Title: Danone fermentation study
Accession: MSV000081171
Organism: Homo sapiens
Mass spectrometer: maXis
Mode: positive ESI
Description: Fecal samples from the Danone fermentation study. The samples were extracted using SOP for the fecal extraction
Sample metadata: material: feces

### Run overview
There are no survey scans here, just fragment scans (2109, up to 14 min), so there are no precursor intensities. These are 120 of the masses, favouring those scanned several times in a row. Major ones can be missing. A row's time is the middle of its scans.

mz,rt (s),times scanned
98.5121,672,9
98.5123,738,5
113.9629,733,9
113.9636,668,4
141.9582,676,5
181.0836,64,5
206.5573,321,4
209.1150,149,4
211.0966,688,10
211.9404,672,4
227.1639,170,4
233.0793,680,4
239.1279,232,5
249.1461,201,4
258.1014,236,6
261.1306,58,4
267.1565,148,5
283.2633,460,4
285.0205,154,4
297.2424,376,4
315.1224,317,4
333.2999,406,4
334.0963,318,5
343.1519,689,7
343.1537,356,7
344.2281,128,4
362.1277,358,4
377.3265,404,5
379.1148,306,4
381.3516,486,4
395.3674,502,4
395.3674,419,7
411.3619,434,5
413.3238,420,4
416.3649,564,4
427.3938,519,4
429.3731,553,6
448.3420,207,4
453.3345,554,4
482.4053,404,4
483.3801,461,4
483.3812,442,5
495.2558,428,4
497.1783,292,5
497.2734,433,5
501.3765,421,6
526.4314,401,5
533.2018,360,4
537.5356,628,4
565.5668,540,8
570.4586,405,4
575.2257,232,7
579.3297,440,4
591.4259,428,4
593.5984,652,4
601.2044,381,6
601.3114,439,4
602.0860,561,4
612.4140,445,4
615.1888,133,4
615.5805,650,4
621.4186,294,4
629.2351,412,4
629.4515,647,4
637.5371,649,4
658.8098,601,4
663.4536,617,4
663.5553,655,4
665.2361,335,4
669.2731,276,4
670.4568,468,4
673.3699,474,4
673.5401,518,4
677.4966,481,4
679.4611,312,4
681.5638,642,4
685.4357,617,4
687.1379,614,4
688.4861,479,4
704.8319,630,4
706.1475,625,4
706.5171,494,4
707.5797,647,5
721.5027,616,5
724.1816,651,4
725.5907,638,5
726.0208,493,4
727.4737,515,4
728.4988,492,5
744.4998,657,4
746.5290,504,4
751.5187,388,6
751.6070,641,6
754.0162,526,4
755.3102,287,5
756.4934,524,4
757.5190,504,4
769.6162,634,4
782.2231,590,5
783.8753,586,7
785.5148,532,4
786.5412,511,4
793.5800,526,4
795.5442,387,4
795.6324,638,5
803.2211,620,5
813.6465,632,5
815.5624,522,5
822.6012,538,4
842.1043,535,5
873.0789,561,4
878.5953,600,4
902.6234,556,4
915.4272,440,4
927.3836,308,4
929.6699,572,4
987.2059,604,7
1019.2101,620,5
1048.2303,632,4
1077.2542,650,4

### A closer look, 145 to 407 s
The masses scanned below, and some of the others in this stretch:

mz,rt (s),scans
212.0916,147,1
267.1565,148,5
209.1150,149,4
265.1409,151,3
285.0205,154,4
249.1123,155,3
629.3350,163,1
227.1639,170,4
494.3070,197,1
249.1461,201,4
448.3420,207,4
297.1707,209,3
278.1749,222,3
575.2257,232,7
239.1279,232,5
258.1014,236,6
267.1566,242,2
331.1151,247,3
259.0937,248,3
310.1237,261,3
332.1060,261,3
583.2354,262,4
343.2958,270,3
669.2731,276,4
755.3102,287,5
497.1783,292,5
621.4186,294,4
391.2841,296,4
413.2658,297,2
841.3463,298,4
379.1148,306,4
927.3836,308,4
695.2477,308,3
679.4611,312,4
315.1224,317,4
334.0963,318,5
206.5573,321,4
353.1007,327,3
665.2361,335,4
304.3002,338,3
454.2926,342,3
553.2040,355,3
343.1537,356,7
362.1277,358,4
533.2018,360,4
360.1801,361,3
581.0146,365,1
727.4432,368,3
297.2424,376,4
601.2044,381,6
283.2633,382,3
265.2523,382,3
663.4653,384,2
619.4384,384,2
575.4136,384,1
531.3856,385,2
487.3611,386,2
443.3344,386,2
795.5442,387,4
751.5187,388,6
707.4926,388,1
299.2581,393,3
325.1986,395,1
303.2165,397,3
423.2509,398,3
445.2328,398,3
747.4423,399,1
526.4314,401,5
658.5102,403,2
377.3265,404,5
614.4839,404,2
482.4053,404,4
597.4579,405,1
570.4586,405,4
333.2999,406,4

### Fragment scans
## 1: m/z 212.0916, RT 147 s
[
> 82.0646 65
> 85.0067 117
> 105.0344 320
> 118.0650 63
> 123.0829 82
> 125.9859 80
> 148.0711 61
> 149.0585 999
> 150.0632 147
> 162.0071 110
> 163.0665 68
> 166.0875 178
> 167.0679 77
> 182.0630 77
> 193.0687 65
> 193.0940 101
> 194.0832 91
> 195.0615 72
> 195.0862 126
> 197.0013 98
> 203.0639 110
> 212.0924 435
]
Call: Tentative composition C10H14NO4+.

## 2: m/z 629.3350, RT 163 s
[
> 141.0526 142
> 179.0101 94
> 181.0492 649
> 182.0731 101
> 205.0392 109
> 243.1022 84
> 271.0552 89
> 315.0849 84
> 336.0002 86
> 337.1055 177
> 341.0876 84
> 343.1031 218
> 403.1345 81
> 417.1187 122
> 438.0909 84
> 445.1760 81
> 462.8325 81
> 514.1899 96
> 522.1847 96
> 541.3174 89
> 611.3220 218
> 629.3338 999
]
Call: Neutral losses: H2O to 611.3220. No confident formula. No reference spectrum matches.

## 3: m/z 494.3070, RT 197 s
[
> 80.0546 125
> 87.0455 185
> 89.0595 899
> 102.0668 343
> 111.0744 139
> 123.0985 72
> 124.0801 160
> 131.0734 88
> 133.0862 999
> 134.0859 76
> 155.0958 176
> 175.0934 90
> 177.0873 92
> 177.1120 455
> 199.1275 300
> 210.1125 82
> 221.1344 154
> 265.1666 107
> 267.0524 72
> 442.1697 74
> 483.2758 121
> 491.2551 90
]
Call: Low-mass fragments fit 133.0862 C6H13O3+, 89.0595 C4H9O2+. No confident formula. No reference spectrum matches.

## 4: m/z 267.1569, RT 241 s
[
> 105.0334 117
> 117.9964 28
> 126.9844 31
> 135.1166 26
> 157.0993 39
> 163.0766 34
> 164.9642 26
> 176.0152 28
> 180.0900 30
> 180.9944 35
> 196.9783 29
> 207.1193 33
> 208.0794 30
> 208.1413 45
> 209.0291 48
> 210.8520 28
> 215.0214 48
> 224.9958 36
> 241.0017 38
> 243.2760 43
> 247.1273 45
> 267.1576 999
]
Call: Tentative composition C13H24NaO4+. This spectrum alone may not be enough to confirm it.

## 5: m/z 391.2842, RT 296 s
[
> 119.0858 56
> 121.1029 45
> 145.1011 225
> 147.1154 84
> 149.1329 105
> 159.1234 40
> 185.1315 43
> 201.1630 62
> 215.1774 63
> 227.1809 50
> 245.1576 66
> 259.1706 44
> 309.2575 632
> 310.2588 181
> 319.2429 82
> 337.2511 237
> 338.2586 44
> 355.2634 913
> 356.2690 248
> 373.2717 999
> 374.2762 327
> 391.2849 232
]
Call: Tentative: 12-Ketolithocholic acid (C24H38O4, [M+H]+), CC(CCC(=O)O)C1CCC2C3CCC4CC(O)CCC4(C)C3CC(=O)C12C, or a close isomer. (Steroids and steroid derivatives).
Peak assignments: m/z 391.2849 precursor; m/z 373.2717 C24H37O3+ (loss of H2O); m/z 355.2634 C24H35O2+ (loss of 2 H2O); m/z 337.2511 C24H33O+ (loss of 3 H2O); m/z 319.2429 C24H31+; m/z 309.2575 C23H33+; m/z 201.1630 C15H21+; m/z 149.1329 C11H17+; m/z 145.1011 C11H13+

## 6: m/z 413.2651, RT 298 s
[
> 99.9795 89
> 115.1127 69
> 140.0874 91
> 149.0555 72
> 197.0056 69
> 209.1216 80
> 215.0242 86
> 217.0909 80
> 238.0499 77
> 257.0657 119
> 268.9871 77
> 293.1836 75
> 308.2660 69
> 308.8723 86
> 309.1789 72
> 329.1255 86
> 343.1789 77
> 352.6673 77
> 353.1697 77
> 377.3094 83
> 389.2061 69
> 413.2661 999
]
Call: Elutes with scan 5, and the two masses fit one molecule, C24H38O4, as [M+H]+ there and [M+Na]+ here. So this ion is probably C24H38NaO4+.

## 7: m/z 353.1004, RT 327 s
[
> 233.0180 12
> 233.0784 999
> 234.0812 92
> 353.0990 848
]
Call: Tentative composition C18H18NaO6+. Estimated probability 0.57.
Possible structures for C18H18O6 [M+Na]+ (probability): O=C(OCCOCCOC(=O)c1ccccc1O)c1ccccc1 (in silico), p=0.13; not listed, p=0.87
Peak assignments: m/z 353.0990 precursor; m/z 233.0784 C11H14NaO4+

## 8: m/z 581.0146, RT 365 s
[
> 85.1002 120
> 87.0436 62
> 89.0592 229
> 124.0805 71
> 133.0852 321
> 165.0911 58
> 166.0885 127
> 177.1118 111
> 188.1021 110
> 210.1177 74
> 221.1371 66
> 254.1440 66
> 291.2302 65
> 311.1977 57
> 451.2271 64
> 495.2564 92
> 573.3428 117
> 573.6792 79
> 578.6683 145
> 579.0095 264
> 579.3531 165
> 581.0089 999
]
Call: Low-mass fragments fit 89.0592 C4H9O2+, 87.0436 C4H7O2+, 85.1002 C6H13+. No confident formula. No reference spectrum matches.

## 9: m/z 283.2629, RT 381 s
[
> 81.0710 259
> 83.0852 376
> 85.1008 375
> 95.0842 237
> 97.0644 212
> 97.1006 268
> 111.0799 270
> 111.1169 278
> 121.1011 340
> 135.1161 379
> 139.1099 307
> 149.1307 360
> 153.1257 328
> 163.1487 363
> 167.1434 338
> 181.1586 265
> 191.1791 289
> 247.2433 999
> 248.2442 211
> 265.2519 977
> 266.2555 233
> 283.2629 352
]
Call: The ion is C18H35O2+. Estimated probability 1.00.
Peak assignments: m/z 283.2629 precursor; m/z 265.2519 C18H33O+ (loss of H2O); m/z 181.1586 C12H21O+; m/z 167.1434 C11H19O+; m/z 135.1161 C10H15+; m/z 121.1011 C9H13+; m/z 111.1169 C8H15+; m/z 111.0799 C7H11O+; m/z 97.1006 C7H13+; m/z 97.0644 C6H9O+; m/z 85.1008 C6H13+; m/z 83.0852 C6H11+

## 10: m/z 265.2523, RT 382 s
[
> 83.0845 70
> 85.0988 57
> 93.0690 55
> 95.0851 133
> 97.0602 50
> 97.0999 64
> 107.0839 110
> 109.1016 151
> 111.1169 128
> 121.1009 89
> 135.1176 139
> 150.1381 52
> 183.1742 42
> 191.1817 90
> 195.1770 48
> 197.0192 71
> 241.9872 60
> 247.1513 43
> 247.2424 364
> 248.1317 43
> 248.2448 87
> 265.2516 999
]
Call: The ion is C18H33O+. This scan alone may not settle the call. Estimated probability 0.98.
Peak assignments: m/z 265.2516 precursor; m/z 247.2424 C18H31+ (loss of H2O); m/z 183.1742 C12H23O+ (loss of C6H10); m/z 135.1176 C10H15+; m/z 121.1009 C9H13+; m/z 111.1169 C8H15+; m/z 109.1016 C8H13+; m/z 95.0851 C7H11+; m/z 93.0690 C7H9+; m/z 83.0845 C6H11+

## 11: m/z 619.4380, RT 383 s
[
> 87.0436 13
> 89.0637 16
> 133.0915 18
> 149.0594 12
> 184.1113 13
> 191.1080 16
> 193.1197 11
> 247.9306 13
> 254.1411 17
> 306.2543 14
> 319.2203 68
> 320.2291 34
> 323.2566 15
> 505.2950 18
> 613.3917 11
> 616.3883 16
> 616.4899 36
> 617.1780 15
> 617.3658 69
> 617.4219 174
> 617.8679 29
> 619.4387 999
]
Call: Tentative composition C31H64NaO10+. Another ion of the same compound would help confirm this.

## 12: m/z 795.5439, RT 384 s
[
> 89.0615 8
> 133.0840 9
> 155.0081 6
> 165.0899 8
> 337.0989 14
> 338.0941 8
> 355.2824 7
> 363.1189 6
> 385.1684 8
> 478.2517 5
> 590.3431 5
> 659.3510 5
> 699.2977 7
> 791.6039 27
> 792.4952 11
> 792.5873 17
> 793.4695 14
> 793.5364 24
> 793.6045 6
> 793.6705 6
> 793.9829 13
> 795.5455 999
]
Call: Tentative composition C39H80NaO14+. Another ion of the same compound would help confirm this.

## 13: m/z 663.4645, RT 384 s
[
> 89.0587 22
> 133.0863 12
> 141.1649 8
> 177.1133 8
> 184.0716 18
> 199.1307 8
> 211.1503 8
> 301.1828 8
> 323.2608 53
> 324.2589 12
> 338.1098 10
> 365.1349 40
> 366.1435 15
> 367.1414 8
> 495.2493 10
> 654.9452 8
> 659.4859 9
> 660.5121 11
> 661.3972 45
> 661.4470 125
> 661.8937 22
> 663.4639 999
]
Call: Tentative composition C33H68NaO11+. Another ion of the same compound would help confirm this.

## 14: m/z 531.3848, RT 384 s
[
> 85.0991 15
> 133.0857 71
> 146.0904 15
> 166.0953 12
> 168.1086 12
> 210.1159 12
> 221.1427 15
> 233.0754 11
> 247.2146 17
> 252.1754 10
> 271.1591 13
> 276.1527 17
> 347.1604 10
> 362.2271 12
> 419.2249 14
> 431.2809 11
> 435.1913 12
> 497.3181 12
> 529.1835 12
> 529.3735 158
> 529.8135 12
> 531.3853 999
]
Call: Tentative composition C27H56NaO8+. Another ion of the same compound would help confirm this.

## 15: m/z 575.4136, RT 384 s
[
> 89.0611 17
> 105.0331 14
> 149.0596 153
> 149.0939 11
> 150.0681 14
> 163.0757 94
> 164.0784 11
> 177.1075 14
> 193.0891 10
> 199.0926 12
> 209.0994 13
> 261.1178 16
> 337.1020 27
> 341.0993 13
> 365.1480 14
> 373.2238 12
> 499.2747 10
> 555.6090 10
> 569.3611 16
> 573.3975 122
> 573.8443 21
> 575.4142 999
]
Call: C29H60NaO9+; most likely C29H60O9 as [M+Na]+. No structure assigned. Estimated probability 0.81. Class: Organooxygen compounds. Another ion of the same compound would help confirm this.
Peak assignments: m/z 575.4142 precursor; m/z 199.0926 C8H16NaO4+; m/z 163.0757 C10H11O2+; m/z 149.0596 C9H9O2+; m/z 105.0331 C7H5O+

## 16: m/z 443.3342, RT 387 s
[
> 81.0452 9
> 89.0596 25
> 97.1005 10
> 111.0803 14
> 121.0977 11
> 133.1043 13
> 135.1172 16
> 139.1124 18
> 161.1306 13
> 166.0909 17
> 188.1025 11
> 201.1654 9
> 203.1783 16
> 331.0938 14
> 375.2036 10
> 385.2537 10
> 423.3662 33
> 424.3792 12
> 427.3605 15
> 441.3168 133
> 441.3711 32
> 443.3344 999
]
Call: Low-mass fragments fit 139.1124 C9H15O+, 135.1172 C10H15+, 97.1005 C7H13+, 89.0596 C4H9O2+, 81.0452 C4H5N2+. No confident formula. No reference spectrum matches.

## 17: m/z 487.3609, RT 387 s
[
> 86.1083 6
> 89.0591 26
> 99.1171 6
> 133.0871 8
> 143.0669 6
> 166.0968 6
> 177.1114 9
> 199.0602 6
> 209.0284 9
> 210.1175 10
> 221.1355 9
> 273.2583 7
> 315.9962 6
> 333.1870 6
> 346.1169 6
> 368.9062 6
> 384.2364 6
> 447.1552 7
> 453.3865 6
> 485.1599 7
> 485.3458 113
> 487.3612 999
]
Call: Tentative composition C25H52NaO7+. Another ion of the same compound would help confirm this.

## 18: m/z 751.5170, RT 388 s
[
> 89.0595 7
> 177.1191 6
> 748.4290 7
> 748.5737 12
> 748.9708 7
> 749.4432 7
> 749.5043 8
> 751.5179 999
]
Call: Tentative composition C37H76NaO13+. Another ion of the same compound would help confirm this.

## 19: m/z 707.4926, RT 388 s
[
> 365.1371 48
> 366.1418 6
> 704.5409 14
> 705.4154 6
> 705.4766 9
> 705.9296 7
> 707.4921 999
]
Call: Tentative composition C35H72NaO12+. Another ion of the same compound would help confirm this.

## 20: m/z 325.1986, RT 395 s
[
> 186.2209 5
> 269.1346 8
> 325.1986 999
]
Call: [M+Na]+ of C16H30O5; best candidate, uncertain: dibutyl 2-butoxybutanedioate, CCCCOC(=O)CC(OCCCC)C(=O)OCCCC. Another ion of the same compound would help confirm this. Estimated probability 0.67.
Peak assignments: m/z 325.1986 precursor; m/z 269.1346 C12H22NaO5+ (loss of C4H8)

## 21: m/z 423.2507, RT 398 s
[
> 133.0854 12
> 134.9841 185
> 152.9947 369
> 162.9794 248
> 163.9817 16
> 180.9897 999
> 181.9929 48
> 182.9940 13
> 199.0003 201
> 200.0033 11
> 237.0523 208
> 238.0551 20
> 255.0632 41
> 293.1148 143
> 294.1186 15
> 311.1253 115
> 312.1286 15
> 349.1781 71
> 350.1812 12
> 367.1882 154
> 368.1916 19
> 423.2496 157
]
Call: [M+H]+ of C20H39O7P, probably dibutyl 2-dibutoxyphosphorylbutanedioate, CCCCOC(=O)CC(C(=O)OCCCC)P(=O)(OCCCC)OCCCC. Estimated probability 0.76.
Possible structures for C20H39O7P [M+H]+ (probability): dibutyl 2-dibutoxyphosphorylbutanedioate, CCCCOC(=O)CC(C(=O)OCCCC)P(=O)(OCCCC)OCCCC, p=0.76; not listed, p=0.24
Peak assignments: m/z 423.2496 precursor; m/z 367.1882 C16H32O7P+ (loss of C4H8); m/z 349.1781 C16H30O6P+ (loss of C4H10O); m/z 311.1253 C12H24O7P+; m/z 293.1148 C12H22O6P+; m/z 255.0632 C8H16O7P+; m/z 237.0523 C8H14O6P+; m/z 199.0003 C4H8O7P+; m/z 180.9897 C4H6O6P+; m/z 162.9794 C4H4O5P+; m/z 152.9947 C3H6O5P+; m/z 134.9841 C3H4O4P+

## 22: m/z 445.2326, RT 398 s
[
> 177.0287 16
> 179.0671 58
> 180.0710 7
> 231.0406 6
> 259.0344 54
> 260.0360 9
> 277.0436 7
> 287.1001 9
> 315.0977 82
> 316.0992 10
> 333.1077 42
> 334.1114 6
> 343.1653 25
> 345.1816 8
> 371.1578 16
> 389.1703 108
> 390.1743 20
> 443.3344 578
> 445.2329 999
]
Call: Comes out with scan 21, and the two masses fit one molecule, C20H39O7P, as [M+H]+ there and [M+Na]+ here. That would make the ion C20H39NaO7P+.

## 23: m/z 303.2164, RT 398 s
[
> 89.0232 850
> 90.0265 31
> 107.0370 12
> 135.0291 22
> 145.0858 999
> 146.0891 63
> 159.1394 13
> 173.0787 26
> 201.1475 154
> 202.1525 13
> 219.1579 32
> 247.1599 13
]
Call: Comes out with scan 20, and together they fit one molecule, C16H30O5, as [M+Na]+ there and [M+H]+ here. [M+H]+ of C16H30O5, probably dibutyl 2-butoxybutanedioate, CCCCOC(=O)CC(OCCCC)C(=O)OCCCC. Estimated probability 0.72.
Possible structures for C16H30O5 [M+H]+ (probability): dibutyl 2-butoxybutanedioate, CCCCOC(=O)CC(OCCCC)C(=O)OCCCC, p=0.72; bis(2-methylpropyl) 2-(2-methylpropoxy)butanedioate, CC(C)COC(=O)CC(OCC(C)C)C(=O)OCC(C)C, p=0.03; not listed, p=0.25
Peak assignments: m/z 201.1475 C11H21O3+; m/z 145.0858 C7H13O3+; m/z 89.0232 C3H5O3+

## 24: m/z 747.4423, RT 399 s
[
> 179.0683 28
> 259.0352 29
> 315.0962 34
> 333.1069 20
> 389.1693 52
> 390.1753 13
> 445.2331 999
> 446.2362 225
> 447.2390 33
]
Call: Ranked ion formulas (unconfirmed): C40H63N2O11+ 0.09. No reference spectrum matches.

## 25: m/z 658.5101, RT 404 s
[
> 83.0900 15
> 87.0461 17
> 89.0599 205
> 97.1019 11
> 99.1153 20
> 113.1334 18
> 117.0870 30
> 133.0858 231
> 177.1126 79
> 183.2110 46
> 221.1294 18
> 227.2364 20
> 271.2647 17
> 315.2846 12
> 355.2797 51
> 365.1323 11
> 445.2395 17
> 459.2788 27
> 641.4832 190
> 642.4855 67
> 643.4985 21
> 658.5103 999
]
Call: Tentatively C13-Alcohol-10-ethoxylate, CCCCCCCCCCCCCOCCOCCOCCOCCOCCOCCOCCOCCOCCOCCO or a related isomer (C33H68O11, [M+NH4]+). Estimated probability 0.52. Class: Organooxygen compounds.
Possible structures for C33H68O11 [M+NH4]+ (probability): C13-Alcohol-10-ethoxylate, CCCCCCCCCCCCCOCCOCCOCCOCCOCCOCCOCCOCCOCCOCCO, p=0.40; CC(C)CCCCCCCCCCOCCOCCOCCOCCOCCOCCOCCOCCOCCOCCO, p=0.07; not listed, p=0.53
Peak assignments: m/z 658.5103 precursor; m/z 641.4832 C33H69O11+ (loss of NH3); m/z 459.2788 C20H43O11+; m/z 227.2364 C15H31O+; m/z 183.2110 C13H27+; m/z 177.1126 C8H17O4+; m/z 133.0858 C6H13O3+; m/z 97.1019 C7H13+; m/z 89.0599 C4H9O2+

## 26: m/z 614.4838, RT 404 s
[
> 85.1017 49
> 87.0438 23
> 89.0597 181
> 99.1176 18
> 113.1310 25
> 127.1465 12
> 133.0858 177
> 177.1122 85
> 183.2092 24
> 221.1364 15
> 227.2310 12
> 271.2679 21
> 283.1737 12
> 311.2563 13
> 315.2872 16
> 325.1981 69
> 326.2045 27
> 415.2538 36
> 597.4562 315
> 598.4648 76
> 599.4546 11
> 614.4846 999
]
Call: Tentatively CCCCCCCCCCCCCOCCOCCOCCOCCOCCOCCOCCOCCOCCO or a related isomer (C31H64O10, [M+NH4]+). Estimated probability 0.51. Class: Organooxygen compounds.
Possible structures for C31H64O10 [M+NH4]+ (probability): CCCCCCCCCCCCCOCCOCCOCCOCCOCCOCCOCCOCCOCCO, p=0.37; CC(C)CCCCCCCCCCOCCOCCOCCOCCOCCOCCOCCOCCOCCO, p=0.06; CCCCCCCCCCC(C)COCCOCCOCCOCCOCCOCCOCCOCCOCCO, p=0.04; not listed, p=0.53
Peak assignments: m/z 614.4846 precursor; m/z 597.4562 C31H65O10+ (loss of NH3); m/z 415.2538 C18H39O10+; m/z 315.2872 C19H39O3+; m/z 311.2563 C19H35O3+; m/z 177.1122 C8H17O4+; m/z 133.0858 C6H13O3+; m/z 99.1176 C7H15+; m/z 89.0597 C4H9O2+; m/z 87.0438 C4H7O2+; m/z 85.1017 C6H13+

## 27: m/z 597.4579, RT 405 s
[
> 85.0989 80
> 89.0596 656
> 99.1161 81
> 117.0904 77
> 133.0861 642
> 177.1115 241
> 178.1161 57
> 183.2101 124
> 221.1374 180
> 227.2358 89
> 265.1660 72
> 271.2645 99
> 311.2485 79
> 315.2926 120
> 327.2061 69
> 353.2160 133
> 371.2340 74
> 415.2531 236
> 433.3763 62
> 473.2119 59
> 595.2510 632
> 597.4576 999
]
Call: Elutes with scan 26, and together they fit one molecule, C31H64O10, as [M+NH4]+ there and [M+H]+ here. That would make the ion C31H65O10+.
Possible structures for C31H64O10 [M+H]+ (probability): CCCCCCCCCCCCCOCCOCCOCCOCCOCCOCCOCCOCCOCCO, p=0.35; CCCCCCCCCCC(C)COCCOCCOCCOCCOCCOCCOCCOCCOCCO, p=0.04; CC(C)CCCCCCCCCCOCCOCCOCCOCCOCCOCCOCCOCCOCCO, p=0.04; CCCCCCCC(CCCCC)OCCOCCOCCOCCOCCOCCOCCOCCOCCO, p=0.03; not listed, p=0.54
Peak assignments: m/z 597.4576 precursor; m/z 415.2531 C18H39O10+; m/z 353.2160 C16H33O8+; m/z 227.2358 C15H31O+; m/z 221.1374 C10H21O5+; m/z 183.2101 C13H27+; m/z 177.1115 C8H17O4+; m/z 133.0861 C6H13O3+; m/z 117.0904 C6H13O2+; m/z 99.1161 C7H15+; m/z 89.0596 C4H9O2+

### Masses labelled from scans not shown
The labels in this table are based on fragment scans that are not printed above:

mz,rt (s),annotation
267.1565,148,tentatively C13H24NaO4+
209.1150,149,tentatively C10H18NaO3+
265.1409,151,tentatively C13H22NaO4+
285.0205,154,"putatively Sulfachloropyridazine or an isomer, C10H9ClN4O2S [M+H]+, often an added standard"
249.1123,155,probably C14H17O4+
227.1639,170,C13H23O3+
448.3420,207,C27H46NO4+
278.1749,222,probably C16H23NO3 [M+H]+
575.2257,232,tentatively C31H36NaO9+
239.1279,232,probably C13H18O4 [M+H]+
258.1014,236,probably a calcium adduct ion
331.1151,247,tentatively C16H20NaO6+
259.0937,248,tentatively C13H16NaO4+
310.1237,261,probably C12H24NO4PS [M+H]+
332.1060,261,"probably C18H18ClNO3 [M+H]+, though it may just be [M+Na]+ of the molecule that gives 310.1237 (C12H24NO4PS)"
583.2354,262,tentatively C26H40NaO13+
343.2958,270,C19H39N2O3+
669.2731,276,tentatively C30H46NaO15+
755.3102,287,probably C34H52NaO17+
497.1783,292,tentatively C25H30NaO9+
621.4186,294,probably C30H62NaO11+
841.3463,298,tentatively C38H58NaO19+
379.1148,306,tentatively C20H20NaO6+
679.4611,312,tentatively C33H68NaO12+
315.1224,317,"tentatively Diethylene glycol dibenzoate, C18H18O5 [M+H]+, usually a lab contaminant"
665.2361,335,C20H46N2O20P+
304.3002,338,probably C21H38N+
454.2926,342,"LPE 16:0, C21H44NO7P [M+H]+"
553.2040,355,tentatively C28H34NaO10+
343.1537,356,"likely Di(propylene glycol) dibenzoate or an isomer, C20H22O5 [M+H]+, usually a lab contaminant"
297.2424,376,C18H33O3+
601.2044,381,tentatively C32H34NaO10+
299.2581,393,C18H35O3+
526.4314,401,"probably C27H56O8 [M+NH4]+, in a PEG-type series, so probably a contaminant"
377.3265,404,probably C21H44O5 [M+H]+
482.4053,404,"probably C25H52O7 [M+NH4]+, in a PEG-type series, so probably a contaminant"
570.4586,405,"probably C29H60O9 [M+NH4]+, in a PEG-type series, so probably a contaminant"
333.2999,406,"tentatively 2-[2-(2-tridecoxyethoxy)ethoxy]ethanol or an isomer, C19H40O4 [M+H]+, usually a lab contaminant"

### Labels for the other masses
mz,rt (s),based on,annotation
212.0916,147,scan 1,tentatively C10H14NO4+
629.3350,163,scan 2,no label
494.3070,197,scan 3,no label
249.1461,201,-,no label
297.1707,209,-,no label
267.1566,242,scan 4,tentatively C13H24NaO4+
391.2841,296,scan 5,"tentatively 12-Ketolithocholic acid or an isomer, C24H38O4 [M+H]+"
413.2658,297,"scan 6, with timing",probably [M+Na]+ of the molecule that gives 391.2841 (tentatively 12-Ketolithocholic acid or an isomer)
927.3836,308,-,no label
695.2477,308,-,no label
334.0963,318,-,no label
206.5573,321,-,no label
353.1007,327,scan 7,tentatively C18H18NaO6+
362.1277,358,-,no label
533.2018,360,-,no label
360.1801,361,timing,"probably [M+NH4]+ of the molecule that gives 343.1537 (likely Di(propylene glycol) dibenzoate or an isomer), usually a lab contaminant"
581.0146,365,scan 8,no label
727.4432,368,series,"likely an ethoxylated polymer, in a series with steps of C2H4O"
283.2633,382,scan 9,C18H35O2+
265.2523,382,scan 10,probably C18H33O+
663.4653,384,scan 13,"tentatively C33H68NaO11+, in a PEG-type series, so probably a contaminant"
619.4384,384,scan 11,"tentatively C31H64NaO10+, in a PEG-type series, so probably a contaminant"
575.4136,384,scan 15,"probably C29H60O9 [M+Na]+, in a PEG-type series, so probably a contaminant"
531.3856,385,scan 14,"tentatively C27H56NaO8+, in a PEG-type series, so probably a contaminant"
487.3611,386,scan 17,"tentatively C25H52NaO7+, in a PEG-type series, so probably a contaminant"
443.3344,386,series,"likely an ethoxylated polymer, in a series with steps of C2H4O"
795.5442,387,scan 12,"tentatively C39H80NaO14+, in a PEG-type series, so probably a contaminant"
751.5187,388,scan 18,"tentatively C37H76NaO13+, in a PEG-type series, so probably a contaminant"
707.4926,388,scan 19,"tentatively C35H72NaO12+, in a PEG-type series, so probably a contaminant"
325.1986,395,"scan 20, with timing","probably [M+Na]+ of the molecule that gives 303.2165 (likely dibutyl 2-butoxybutanedioate), usually a lab contaminant"
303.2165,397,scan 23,"likely dibutyl 2-butoxybutanedioate, C16H30O5 [M+H]+, usually a lab contaminant"
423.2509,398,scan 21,"likely dibutyl 2-dibutoxyphosphorylbutanedioate, C20H39O7P [M+H]+, usually a lab contaminant"
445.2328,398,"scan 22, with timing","probably [M+Na]+ of the molecule that gives 423.2509 (likely dibutyl 2-dibutoxyphosphorylbutanedioate), usually a lab contaminant"
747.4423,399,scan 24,no label
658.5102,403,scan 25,"tentatively C13-Alcohol-10-ethoxylate or an isomer, C33H68O11 [M+NH4]+, usually a lab contaminant"
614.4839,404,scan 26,"tentatively CCCCCCCCCCCCCOCCOCCOCCOCCOCCOCCOCCOCCOCCO or an isomer, C31H64O10 [M+NH4]+, usually a lab contaminant"
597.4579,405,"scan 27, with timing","probably [M+H]+ of the molecule that gives 614.4839 (tentatively CCCCCCCCCCCCCOCCOCCOCCOCCOCCOCCOCCOCCOCCO or an isomer), usually a lab contaminant"

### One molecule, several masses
- At 296 s, 2 masses probably come from one molecule, tentatively 12-Ketolithocholic acid or an isomer (C24H38O4): 391.2841 [M+H]+ and 413.2658 [M+Na]+.
- At 356 s, 2 masses probably come from one molecule, likely Di(propylene glycol) dibenzoate or an isomer (C20H22O5), usually a lab contaminant: 343.1537 [M+H]+ and 360.1801 [M+NH4]+.
- At 397 s, 2 masses probably come from one molecule, likely dibutyl 2-butoxybutanedioate (C16H30O5), usually a lab contaminant: 303.2165 [M+H]+ and 325.1986 [M+Na]+.
- At 398 s, 2 masses probably come from one molecule, likely dibutyl 2-dibutoxyphosphorylbutanedioate (C20H39O7P), usually a lab contaminant: 423.2509 [M+H]+ and 445.2328 [M+Na]+.
- At 404 s, 2 masses probably come from one molecule, tentatively CCCCCCCCCCCCCOCCOCCOCCOCCOCCOCCOCCOCCOCCO or an isomer (C31H64O10), usually a lab contaminant: 614.4839 [M+NH4]+ and 597.4579 [M+H]+.